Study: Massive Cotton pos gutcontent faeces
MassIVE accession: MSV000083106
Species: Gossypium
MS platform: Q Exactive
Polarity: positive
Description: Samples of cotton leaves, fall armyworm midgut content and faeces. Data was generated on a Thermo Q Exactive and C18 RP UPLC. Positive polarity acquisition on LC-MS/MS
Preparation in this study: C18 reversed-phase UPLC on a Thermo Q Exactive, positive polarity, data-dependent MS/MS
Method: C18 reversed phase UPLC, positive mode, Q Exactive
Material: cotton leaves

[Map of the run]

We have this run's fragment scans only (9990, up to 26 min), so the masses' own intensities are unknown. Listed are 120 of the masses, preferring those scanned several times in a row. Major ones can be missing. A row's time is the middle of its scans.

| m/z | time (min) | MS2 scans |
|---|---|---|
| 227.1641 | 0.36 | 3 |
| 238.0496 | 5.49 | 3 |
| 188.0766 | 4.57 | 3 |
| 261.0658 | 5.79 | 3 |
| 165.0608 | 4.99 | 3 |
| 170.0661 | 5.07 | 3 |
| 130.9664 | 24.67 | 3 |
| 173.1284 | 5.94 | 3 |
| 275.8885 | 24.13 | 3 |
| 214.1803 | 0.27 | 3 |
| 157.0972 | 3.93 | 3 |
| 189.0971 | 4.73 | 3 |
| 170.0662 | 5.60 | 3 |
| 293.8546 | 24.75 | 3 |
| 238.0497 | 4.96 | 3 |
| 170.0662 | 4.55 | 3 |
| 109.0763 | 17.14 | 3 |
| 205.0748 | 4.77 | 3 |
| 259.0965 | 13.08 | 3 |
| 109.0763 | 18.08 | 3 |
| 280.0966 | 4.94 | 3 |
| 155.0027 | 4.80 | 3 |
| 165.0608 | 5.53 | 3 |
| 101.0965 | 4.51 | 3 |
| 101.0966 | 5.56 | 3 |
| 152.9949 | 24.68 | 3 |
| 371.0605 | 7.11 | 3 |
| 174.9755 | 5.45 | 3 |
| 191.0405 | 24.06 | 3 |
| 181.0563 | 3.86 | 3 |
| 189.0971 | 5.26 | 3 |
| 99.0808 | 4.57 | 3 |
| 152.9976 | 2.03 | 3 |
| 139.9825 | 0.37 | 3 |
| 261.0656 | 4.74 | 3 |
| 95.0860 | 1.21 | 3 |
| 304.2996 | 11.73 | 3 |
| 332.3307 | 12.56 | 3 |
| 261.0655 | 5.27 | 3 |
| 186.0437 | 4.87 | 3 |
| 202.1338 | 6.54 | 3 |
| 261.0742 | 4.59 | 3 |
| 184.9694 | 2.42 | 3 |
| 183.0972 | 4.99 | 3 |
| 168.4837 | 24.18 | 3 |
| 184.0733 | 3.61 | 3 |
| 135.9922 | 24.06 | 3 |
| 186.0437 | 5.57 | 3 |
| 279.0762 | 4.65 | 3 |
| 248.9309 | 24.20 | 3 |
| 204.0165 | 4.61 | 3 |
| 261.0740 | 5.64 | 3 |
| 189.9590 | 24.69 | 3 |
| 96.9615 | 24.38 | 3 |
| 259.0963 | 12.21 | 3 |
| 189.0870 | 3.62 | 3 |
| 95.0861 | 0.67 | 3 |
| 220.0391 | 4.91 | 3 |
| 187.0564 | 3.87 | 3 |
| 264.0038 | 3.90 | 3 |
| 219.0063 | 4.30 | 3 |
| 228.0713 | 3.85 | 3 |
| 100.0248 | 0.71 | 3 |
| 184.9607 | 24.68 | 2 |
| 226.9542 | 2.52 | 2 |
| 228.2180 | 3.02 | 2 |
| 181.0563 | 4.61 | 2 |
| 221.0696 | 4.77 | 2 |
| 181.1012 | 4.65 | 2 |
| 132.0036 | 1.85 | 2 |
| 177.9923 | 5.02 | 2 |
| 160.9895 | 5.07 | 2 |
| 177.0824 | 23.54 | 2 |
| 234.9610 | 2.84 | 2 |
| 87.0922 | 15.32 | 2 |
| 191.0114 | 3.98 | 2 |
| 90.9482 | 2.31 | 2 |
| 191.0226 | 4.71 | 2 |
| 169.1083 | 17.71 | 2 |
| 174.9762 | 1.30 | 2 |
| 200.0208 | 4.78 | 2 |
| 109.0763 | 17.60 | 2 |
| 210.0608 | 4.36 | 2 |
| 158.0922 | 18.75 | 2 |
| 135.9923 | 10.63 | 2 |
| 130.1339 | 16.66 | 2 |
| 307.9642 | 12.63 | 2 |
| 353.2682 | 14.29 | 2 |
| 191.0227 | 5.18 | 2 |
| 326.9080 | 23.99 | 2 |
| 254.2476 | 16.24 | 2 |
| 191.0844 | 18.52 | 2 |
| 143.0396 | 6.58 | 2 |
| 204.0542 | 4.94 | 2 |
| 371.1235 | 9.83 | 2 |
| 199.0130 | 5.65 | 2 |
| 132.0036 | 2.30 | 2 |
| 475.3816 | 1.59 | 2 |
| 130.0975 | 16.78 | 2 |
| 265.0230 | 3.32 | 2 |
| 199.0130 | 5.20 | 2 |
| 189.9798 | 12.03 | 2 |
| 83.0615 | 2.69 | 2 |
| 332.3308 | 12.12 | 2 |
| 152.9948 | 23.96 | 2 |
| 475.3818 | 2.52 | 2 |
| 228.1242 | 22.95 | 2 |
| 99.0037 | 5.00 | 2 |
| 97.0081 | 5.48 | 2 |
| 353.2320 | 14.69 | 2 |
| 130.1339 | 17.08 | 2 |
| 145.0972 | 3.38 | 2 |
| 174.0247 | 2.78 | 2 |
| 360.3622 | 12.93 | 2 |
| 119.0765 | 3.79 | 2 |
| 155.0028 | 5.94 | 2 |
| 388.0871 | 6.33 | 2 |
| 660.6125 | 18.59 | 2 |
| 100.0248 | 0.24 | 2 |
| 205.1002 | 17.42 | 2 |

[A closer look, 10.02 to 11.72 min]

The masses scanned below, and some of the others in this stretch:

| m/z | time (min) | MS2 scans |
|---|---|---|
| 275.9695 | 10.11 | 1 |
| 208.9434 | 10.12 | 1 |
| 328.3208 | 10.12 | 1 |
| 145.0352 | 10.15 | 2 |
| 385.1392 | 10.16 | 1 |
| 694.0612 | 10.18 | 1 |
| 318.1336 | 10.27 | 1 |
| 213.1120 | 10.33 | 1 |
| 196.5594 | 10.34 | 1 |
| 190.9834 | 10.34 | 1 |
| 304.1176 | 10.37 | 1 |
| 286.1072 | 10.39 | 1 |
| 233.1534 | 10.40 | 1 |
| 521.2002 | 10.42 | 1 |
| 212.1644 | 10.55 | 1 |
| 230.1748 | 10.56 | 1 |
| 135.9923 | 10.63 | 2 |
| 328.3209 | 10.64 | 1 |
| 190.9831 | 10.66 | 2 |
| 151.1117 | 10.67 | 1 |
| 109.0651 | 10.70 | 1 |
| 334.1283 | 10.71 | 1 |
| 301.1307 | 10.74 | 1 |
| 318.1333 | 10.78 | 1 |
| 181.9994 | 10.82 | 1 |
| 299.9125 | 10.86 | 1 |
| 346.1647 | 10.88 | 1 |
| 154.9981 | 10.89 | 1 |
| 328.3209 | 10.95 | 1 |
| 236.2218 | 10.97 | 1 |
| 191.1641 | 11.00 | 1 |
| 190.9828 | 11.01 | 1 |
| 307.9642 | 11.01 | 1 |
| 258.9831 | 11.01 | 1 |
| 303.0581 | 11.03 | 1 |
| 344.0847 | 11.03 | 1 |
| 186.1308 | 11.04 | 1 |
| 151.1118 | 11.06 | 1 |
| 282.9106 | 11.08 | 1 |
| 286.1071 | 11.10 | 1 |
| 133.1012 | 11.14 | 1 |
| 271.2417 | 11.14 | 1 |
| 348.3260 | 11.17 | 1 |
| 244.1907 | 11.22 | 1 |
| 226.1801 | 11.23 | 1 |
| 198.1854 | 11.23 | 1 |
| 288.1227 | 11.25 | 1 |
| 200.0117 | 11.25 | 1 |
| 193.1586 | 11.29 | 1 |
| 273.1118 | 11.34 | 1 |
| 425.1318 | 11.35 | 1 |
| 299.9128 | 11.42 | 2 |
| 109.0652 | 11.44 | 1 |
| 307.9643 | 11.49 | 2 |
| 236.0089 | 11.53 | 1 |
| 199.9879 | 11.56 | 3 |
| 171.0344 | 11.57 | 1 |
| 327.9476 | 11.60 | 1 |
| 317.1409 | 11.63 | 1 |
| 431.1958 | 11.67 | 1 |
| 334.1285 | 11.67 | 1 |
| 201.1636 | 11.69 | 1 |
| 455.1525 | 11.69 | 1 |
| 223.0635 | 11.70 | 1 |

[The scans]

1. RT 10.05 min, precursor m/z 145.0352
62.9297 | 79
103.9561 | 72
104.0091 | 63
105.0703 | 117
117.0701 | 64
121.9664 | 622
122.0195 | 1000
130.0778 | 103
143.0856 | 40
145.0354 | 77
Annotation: Unknown.

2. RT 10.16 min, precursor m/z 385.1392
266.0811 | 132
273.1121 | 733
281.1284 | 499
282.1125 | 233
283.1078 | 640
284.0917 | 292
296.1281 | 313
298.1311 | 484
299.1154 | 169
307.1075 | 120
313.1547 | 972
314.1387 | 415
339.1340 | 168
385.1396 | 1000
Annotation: C20H21N2O6+; most likely C20H20N2O6 as [M+H]+. No structure assigned. Estimated probability 0.97.
Fragment ions:
- m/z 266.0811 C16H12NO3+ (loss of C4H9NO3)
- m/z 273.1121 C16H17O4+ (loss of C4H4N2O2)
- m/z 281.1284 C17H17N2O2+ (loss of C3H4O4)
- m/z 282.1125 C17H16NO3+ (loss of C3H5NO3)
- m/z 283.1078 C16H15N2O3+ (loss of C4H6O3)
- m/z 284.0917 C16H14NO4+ (loss of C4H7NO2)
- m/z 296.1281 C18H18NO3+ (loss of C2H3NO3)
- m/z 298.1311 C17H18N2O3+•
- m/z 299.1154 C17H17NO4+•
- m/z 307.1075 C18H15N2O3+ (loss of C2H6O3)
- m/z 313.1547 C18H21N2O3+ (loss of C2O3)
- m/z 314.1387 C18H20NO4+ (loss of C2HNO2)
- m/z 339.1340 C19H19N2O4+ (loss of CH2O2)
- m/z 385.1396 precursor

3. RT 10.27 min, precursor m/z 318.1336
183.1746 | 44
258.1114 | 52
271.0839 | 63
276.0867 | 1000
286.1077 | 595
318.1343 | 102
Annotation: Tentative composition C17H20NO5+. Estimated probability 0.64.
Fragment ions:
- m/z 276.0867 C14H14NO5+ (loss of C3H6)
- m/z 286.1077 C16H16NO4+ (loss of CH4O)
- m/z 318.1343 precursor

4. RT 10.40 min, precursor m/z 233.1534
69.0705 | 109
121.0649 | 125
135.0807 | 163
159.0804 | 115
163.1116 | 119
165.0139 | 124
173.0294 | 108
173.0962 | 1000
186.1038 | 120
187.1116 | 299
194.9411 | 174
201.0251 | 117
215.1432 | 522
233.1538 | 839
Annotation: The ion is C15H21O2+. Estimated probability 1.00.
Fragment ions:
- m/z 69.0705 C5H9+ (loss of C10H12O2)
- m/z 121.0649 C8H9O+ (loss of C7H12O)
- m/z 135.0807 C9H11O+ (loss of C6H10O)
- m/z 159.0804 C11H11O+ (loss of C4H10O)
- m/z 163.1116 C11H15O+ (loss of C4H6O)
- m/z 173.0962 C12H13O+ (loss of C3H8O)
- m/z 186.1038 C13H14O+•
- m/z 187.1116 C13H15O+ (loss of C2H6O)
- m/z 215.1432 C15H19O+ (loss of H2O)
- m/z 233.1538 precursor

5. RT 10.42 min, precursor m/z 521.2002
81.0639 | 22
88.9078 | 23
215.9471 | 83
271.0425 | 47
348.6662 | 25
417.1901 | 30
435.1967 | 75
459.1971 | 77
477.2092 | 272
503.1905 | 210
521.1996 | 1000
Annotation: C24H34NaO11+; most likely C24H34O11 as [M+Na]+. No structure assigned. Estimated probability 0.92. Likely class: Prenol lipids.
Fragment ions:
- m/z 271.0425 C9H12NaO8+
- m/z 417.1901 C21H30NaO7+ (loss of C3H4O4)
- m/z 477.2092 C23H34NaO9+ (loss of CO2)
- m/z 503.1905 C24H32NaO10+ (loss of H2O)
- m/z 521.1996 precursor

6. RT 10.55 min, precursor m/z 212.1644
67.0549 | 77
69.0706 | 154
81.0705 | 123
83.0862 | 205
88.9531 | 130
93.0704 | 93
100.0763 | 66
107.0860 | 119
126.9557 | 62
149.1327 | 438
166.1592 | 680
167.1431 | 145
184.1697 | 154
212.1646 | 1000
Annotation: The ion is C12H22NO2+. Estimated probability 1.00.
Fragment ions:
- m/z 67.0549 C5H7+ (loss of C7H15NO2)
- m/z 69.0706 C5H9+ (loss of C7H13NO2)
- m/z 81.0705 C6H9+ (loss of C6H13NO2)
- m/z 83.0862 C6H11+ (loss of C6H11NO2)
- m/z 93.0704 C7H9+ (loss of C5H13NO2)
- m/z 100.0763 C5H10NO+ (loss of C7H12O)
- m/z 107.0860 C8H11+ (loss of C4H11NO2)
- m/z 149.1327 C11H17+ (loss of CH5NO2)
- m/z 166.1592 C11H20N+ (loss of CH2O2)
- m/z 167.1431 C11H19O+ (loss of CH3NO)
- m/z 184.1697 C11H22NO+ (loss of CO)
- m/z 212.1646 precursor

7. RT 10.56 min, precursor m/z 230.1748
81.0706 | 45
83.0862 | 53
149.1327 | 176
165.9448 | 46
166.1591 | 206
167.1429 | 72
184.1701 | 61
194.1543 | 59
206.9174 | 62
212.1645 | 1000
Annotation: C12H24NO3+; most likely C12H23NO3 as [M+H]+. No structure assigned. Estimated probability 0.96. Likely class: Fatty Acyls.
Fragment ions:
- m/z 81.0706 C6H9+ (loss of C6H15NO3)
- m/z 83.0862 C6H11+ (loss of C6H13NO3)
- m/z 149.1327 C11H17+
- m/z 166.1591 C11H20N+ (loss of CH2O2 + H2O)
- m/z 167.1429 C11H19O+ (loss of CH5NO2)
- m/z 184.1701 C11H22NO+ (loss of CH2O2)
- m/z 194.1543 C12H20NO+ (loss of 2 H2O)
- m/z 212.1645 C12H22NO2+ (loss of H2O)
Candidates for C12H23NO3 [M+H]+, with the chance of each:
- 12-amino-12-oxododecanoic acid, NC(=O)CCCCCCCCCCC(=O)O (in silico), p=21%
- other, p=79%

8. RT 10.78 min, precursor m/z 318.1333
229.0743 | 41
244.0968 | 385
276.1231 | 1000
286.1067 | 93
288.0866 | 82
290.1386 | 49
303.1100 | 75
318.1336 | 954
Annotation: Tentative composition C17H20NO5+. Estimated probability 0.58.
Fragment ions:
- m/z 244.0968 C14H14NO3+ (loss of C3H6O2)
- m/z 276.1231 C15H18NO4+ (loss of C2H2O)
- m/z 288.0866 C15H14NO5+ (loss of C2H6)
- m/z 290.1386 C16H20NO4+ (loss of CO)
- m/z 318.1336 precursor

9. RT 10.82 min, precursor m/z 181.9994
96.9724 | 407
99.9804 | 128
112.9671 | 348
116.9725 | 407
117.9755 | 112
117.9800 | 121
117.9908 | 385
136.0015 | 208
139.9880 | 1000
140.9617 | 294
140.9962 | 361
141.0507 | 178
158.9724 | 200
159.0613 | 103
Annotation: Likely inorganic or metal-containing ion. Estimated probability 0.80.

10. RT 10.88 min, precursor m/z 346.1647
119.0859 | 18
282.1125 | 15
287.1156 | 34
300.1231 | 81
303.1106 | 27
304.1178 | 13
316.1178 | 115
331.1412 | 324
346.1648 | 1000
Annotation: Tentative composition C19H24NO5+. Estimated probability 0.67.
Fragment ions:
- m/z 119.0859 C9H11+
- m/z 282.1125 C17H16NO3+
- m/z 287.1156 C16H17NO4+•
- m/z 300.1231 C17H18NO4+ (loss of C2H6O)
- m/z 304.1178 C16H18NO5+ (loss of C3H6)
- m/z 316.1178 C17H18NO5+ (loss of C2H6)
- m/z 331.1412 C18H21NO5+•
- m/z 346.1648 precursor

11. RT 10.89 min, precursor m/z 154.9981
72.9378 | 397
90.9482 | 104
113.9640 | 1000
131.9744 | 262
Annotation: Likely inorganic or metal-containing ion. Estimated probability 0.80.

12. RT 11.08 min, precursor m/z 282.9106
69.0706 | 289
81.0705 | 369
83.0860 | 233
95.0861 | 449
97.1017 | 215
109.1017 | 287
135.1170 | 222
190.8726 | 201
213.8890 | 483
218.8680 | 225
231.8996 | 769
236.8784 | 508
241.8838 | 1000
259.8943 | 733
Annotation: Likely inorganic or metal-containing ion. Estimated probability 0.80.

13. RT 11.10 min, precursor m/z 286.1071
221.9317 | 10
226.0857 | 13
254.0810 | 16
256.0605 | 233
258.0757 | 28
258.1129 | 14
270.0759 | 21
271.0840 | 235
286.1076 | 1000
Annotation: C16H16NO4+; most likely C16H15NO4 as [M+H]+. No structure assigned. Estimated probability 0.76.
Fragment ions:
- m/z 254.0810 C15H12NO3+ (loss of CH4O)
- m/z 256.0605 C14H10NO4+ (loss of C2H6)
- m/z 258.1129 C15H16NO3+ (loss of CO)
- m/z 270.0759 C15H12NO4+ (loss of CH4)
- m/z 271.0840 C15H13NO4+•
- m/z 286.1076 precursor
Candidates for C16H15NO4 [M+H]+, with the chance of each:
- COc1cc2oc(=O)c3c(c2c2nc(C)oc12)CCCC3, p=10%
- other, p=90%

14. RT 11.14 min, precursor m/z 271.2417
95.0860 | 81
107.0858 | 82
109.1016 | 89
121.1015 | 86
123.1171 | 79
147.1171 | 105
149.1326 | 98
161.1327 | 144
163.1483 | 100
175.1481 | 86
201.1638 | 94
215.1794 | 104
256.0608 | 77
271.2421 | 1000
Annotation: The ion is C20H31+. Estimated probability 1.00.
Fragment ions:
- m/z 95.0860 C7H11+ (loss of C13H20)
- m/z 107.0858 C8H11+ (loss of C12H20)
- m/z 109.1016 C8H13+ (loss of C12H18)
- m/z 121.1015 C9H13+ (loss of C11H18)
- m/z 123.1171 C9H15+ (loss of C11H16)
- m/z 147.1171 C11H15+ (loss of C9H16)
- m/z 149.1326 C11H17+ (loss of C9H14)
- m/z 161.1327 C12H17+ (loss of C8H14)
- m/z 163.1483 C12H19+ (loss of C8H12)
- m/z 175.1481 C13H19+ (loss of C7H12)
- m/z 201.1638 C15H21+ (loss of C5H10)
- m/z 215.1794 C16H23+ (loss of C4H8)
- m/z 271.2421 precursor

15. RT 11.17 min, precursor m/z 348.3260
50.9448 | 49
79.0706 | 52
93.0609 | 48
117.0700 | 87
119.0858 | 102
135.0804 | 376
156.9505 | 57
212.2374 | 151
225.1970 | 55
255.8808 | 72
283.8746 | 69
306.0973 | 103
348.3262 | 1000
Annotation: The ion is C23H42NO+. Estimated probability 0.95.
Fragment ions:
- m/z 117.0700 C9H9+
- m/z 119.0858 C9H11+
- m/z 135.0804 C9H11O+
- m/z 212.2374 C14H30N+ (loss of C9H12O)
- m/z 348.3262 precursor

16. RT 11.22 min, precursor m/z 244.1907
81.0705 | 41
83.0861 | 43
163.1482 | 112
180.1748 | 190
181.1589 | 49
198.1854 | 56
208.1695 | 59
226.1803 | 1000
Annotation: C13H26NO3+; most likely C13H25NO3 as [M+H]+. No structure assigned. Estimated probability 0.99. Likely class: Fatty Acyls.
Fragment ions:
- m/z 81.0705 C6H9+ (loss of C7H17NO3)
- m/z 83.0861 C6H11+ (loss of C7H15NO3)
- m/z 163.1482 C12H19+
- m/z 180.1748 C12H22N+ (loss of CH2O2 + H2O)
- m/z 181.1589 C12H21O+ (loss of CH5NO2)
- m/z 198.1854 C12H24NO+ (loss of CH2O2)
- m/z 208.1695 C13H22NO+ (loss of 2 H2O)
- m/z 226.1803 C13H24NO2+ (loss of H2O)
Candidates for C13H25NO3 [M+H]+, with the chance of each:
- 13-amino-13-oxotridecanoic acid, NC(=O)CCCCCCCCCCCC(=O)O (in silico), p=21%
- other, p=79%

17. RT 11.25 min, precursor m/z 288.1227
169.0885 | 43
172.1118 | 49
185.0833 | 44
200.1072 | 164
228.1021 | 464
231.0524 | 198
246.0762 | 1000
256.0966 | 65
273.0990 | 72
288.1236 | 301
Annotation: C16H18NO4+; most likely C16H17NO4 as [M+H]+. No structure assigned. Estimated probability 0.83.
Fragment ions:
- m/z 172.1118 C12H14N+ (loss of C4H4O4)
- m/z 200.1072 C13H14NO+ (loss of C3H4O3)
- m/z 228.1021 C14H14NO2+ (loss of C2H4O2)
- m/z 231.0524 C12H9NO4+•
- m/z 246.0762 C13H12NO4+ (loss of C3H6)
- m/z 256.0966 C15H14NO3+ (loss of CH4O)
- m/z 288.1236 precursor

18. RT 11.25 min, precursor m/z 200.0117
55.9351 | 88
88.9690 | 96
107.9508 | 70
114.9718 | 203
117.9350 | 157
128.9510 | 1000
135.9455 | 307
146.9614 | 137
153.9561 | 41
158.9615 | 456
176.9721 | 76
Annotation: Likely inorganic or metal-containing ion. Estimated probability 0.80.

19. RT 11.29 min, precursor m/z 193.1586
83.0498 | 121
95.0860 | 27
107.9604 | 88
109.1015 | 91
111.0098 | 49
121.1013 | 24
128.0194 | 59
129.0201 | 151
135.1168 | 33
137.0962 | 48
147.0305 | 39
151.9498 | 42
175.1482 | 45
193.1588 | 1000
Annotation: The ion is C13H21O+.

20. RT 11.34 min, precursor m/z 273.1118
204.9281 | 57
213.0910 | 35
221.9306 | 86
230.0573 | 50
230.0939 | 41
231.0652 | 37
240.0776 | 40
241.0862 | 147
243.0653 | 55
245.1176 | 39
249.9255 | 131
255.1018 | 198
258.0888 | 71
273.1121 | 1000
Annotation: C16H17O4+; most likely C16H16O4 as [M+H]+. No structure assigned. Estimated probability 0.89.
Fragment ions:
- m/z 213.0910 C14H13O2+ (loss of C2H4O2)
- m/z 230.0573 C13H10O4+•
- m/z 230.0939 C14H14O3+•
- m/z 231.0652 C13H11O4+ (loss of C3H6)
- m/z 241.0862 C15H13O3+ (loss of CH4O)
- m/z 243.0653 C14H11O4+ (loss of C2H6)
- m/z 245.1176 C15H17O3+ (loss of CO)
- m/z 255.1018 C16H15O3+ (loss of H2O)
- m/z 258.0888 C15H14O4+•
- m/z 273.1121 precursor

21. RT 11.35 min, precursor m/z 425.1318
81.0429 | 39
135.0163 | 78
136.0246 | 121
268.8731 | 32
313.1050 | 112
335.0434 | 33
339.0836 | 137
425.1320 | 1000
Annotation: Ranked ion formulas (unconfirmed): C20H22N2NaO7+, score 0.26.

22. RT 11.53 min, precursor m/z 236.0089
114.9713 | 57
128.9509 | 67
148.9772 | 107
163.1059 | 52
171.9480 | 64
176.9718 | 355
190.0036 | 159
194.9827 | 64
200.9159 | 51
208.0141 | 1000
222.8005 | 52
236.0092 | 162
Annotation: Likely inorganic or metal-containing ion. Estimated probability 0.80.

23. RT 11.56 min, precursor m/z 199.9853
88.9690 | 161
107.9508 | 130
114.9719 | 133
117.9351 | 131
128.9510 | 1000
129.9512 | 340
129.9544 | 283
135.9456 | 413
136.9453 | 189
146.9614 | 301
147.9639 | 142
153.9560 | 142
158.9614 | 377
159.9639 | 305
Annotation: Likely inorganic or metal-containing ion. Estimated probability 0.80.

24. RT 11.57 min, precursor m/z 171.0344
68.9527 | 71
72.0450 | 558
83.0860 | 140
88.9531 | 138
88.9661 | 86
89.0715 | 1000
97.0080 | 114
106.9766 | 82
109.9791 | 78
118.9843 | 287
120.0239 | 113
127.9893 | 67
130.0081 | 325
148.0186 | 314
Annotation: Unknown.

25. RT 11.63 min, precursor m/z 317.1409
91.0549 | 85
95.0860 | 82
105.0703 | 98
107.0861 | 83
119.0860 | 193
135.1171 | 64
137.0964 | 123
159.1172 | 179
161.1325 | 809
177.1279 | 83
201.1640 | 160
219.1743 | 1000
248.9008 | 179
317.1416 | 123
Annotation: The ion is C15H25O5S+. Estimated probability 0.94.
Fragment ions:
- m/z 91.0549 C7H7+
- m/z 95.0860 C7H11+
- m/z 105.0703 C8H9+
- m/z 107.0861 C8H11+
- m/z 119.0860 C9H11+ (loss of C6H14O5S)
- m/z 135.1171 C10H15+ (loss of C5H10O5S)
- m/z 137.0964 C9H13O+ (loss of C6H12O4S)
- m/z 159.1172 C12H15+
- m/z 161.1325 C12H17+ (loss of C3H8O5S)
- m/z 177.1279 C12H17O+ (loss of C3H8O4S)
- m/z 219.1743 C15H23O+ (loss of H2O4S)
- m/z 317.1416 precursor

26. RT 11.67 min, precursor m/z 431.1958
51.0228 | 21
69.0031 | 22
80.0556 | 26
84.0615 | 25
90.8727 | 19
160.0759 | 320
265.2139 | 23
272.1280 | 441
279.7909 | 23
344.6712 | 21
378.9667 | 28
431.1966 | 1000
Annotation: Tentative composition C26H27N2O4+. Estimated probability 0.51.
Fragment ions:
- m/z 51.0228 C4H3+
- m/z 160.0759 C10H10NO+
- m/z 272.1280 C16H18NO3+ (loss of C10H9NO)
- m/z 431.1966 precursor

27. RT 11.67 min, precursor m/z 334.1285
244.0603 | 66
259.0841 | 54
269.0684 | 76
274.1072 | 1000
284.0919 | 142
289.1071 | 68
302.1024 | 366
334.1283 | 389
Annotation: C17H20NO6+; most likely C17H19NO6 as [M+H]+. No structure assigned. Estimated probability 0.75.
Fragment ions:
- m/z 244.0603 C13H10NO4+ (loss of C4H10O2)
- m/z 274.1072 C15H16NO4+ (loss of C2H4O2)
- m/z 284.0919 C16H14NO4+
- m/z 289.1071 C16H17O5+ (loss of CH3NO)
- m/z 302.1024 C16H16NO5+ (loss of CH4O)
- m/z 334.1283 precursor

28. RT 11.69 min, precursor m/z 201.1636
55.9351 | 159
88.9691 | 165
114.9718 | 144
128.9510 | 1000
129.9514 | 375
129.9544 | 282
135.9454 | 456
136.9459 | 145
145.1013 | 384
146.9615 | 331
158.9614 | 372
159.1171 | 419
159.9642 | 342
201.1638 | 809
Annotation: Likely inorganic or metal-containing ion. Estimated probability 0.80.

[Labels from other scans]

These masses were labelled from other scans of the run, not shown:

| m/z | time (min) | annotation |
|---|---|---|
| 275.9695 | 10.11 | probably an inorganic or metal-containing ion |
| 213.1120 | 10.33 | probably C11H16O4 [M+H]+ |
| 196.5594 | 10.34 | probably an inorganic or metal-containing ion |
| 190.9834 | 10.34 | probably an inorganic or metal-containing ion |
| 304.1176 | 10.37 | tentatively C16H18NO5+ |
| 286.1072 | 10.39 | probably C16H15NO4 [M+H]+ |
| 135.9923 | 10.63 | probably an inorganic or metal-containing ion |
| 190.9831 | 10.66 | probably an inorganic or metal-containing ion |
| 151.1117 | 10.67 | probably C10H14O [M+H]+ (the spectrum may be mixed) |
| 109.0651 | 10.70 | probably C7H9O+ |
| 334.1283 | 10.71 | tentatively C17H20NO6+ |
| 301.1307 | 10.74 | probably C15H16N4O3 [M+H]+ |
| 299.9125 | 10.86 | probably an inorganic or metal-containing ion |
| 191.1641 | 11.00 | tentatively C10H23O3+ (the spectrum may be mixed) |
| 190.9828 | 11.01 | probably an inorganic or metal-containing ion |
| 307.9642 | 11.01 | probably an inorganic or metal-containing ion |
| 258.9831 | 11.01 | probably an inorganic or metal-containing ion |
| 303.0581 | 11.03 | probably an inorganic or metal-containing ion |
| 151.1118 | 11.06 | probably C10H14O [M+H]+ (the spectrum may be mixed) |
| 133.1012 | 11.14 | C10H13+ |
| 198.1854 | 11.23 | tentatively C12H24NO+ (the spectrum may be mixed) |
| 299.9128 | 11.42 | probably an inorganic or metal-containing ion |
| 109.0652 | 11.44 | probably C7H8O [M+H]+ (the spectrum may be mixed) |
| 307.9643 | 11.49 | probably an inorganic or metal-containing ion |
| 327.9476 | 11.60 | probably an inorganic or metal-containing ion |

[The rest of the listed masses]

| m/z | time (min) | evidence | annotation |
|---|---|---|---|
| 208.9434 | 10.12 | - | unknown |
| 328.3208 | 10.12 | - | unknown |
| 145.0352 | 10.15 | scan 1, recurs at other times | unknown (perhaps background, or a peak's tail) |
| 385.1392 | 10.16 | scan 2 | probably C20H20N2O6 [M+H]+ |
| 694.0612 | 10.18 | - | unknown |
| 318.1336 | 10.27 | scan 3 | tentatively C17H20NO5+ |
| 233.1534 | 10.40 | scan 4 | C15H21O2+ |
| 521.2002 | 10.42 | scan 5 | probably C24H34O11 [M+Na]+ |
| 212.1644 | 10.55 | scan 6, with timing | probably [M+H-H2O]+ of the molecule that gives 230.1748 (C12H23NO3) |
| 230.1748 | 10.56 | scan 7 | probably C12H23NO3 [M+H]+ |
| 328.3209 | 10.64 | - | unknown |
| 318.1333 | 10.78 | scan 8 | tentatively C17H20NO5+ |
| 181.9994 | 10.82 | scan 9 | probably an inorganic or metal-containing ion |
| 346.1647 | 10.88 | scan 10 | tentatively C19H24NO5+ |
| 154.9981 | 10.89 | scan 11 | probably an inorganic or metal-containing ion |
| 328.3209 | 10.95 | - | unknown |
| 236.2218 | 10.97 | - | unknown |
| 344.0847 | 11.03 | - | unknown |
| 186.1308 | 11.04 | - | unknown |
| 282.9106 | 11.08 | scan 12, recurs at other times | probably an inorganic or metal-containing ion (perhaps background, or a peak's tail) |
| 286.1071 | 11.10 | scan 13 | probably C16H15NO4 [M+H]+ |
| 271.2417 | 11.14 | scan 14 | C20H31+ |
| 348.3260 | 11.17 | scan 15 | C23H42NO+ |
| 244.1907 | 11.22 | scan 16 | probably C13H25NO3 [M+H]+ |
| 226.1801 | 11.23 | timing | probably [M+H-H2O]+ of the molecule that gives 244.1907 (C13H25NO3) |
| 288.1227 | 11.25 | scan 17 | probably C16H17NO4 [M+H]+ |
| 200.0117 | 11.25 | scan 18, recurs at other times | probably an inorganic or metal-containing ion (perhaps background, or a peak's tail) |
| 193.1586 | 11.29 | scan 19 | probably C13H21O+ |
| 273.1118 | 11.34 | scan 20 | probably C16H16O4 [M+H]+ |
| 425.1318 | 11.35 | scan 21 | unknown |
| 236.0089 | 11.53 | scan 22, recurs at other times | probably an inorganic or metal-containing ion (perhaps background, or a peak's tail) |
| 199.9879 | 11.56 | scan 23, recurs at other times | probably an inorganic or metal-containing ion (perhaps background, or a peak's tail) |
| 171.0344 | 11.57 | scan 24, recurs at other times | unknown (perhaps background, or a peak's tail) |
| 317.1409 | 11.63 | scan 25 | C15H25O5S+ |
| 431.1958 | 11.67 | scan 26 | tentatively C26H27N2O4+ |
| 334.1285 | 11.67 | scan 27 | probably C17H19NO6 [M+H]+ |
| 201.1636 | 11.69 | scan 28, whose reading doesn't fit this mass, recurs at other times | unknown (perhaps background, or a peak's tail) |
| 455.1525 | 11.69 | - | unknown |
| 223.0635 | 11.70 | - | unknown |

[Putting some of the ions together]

- At 10.56 min, 2 masses probably come from one molecule, C12H23NO3: 230.1748 [M+H]+ and 212.1644 [M+H-H2O]+.
- At 11.22 min, 2 masses probably come from one molecule, C13H25NO3: 244.1907 [M+H]+ and 226.1801 [M+H-H2O]+.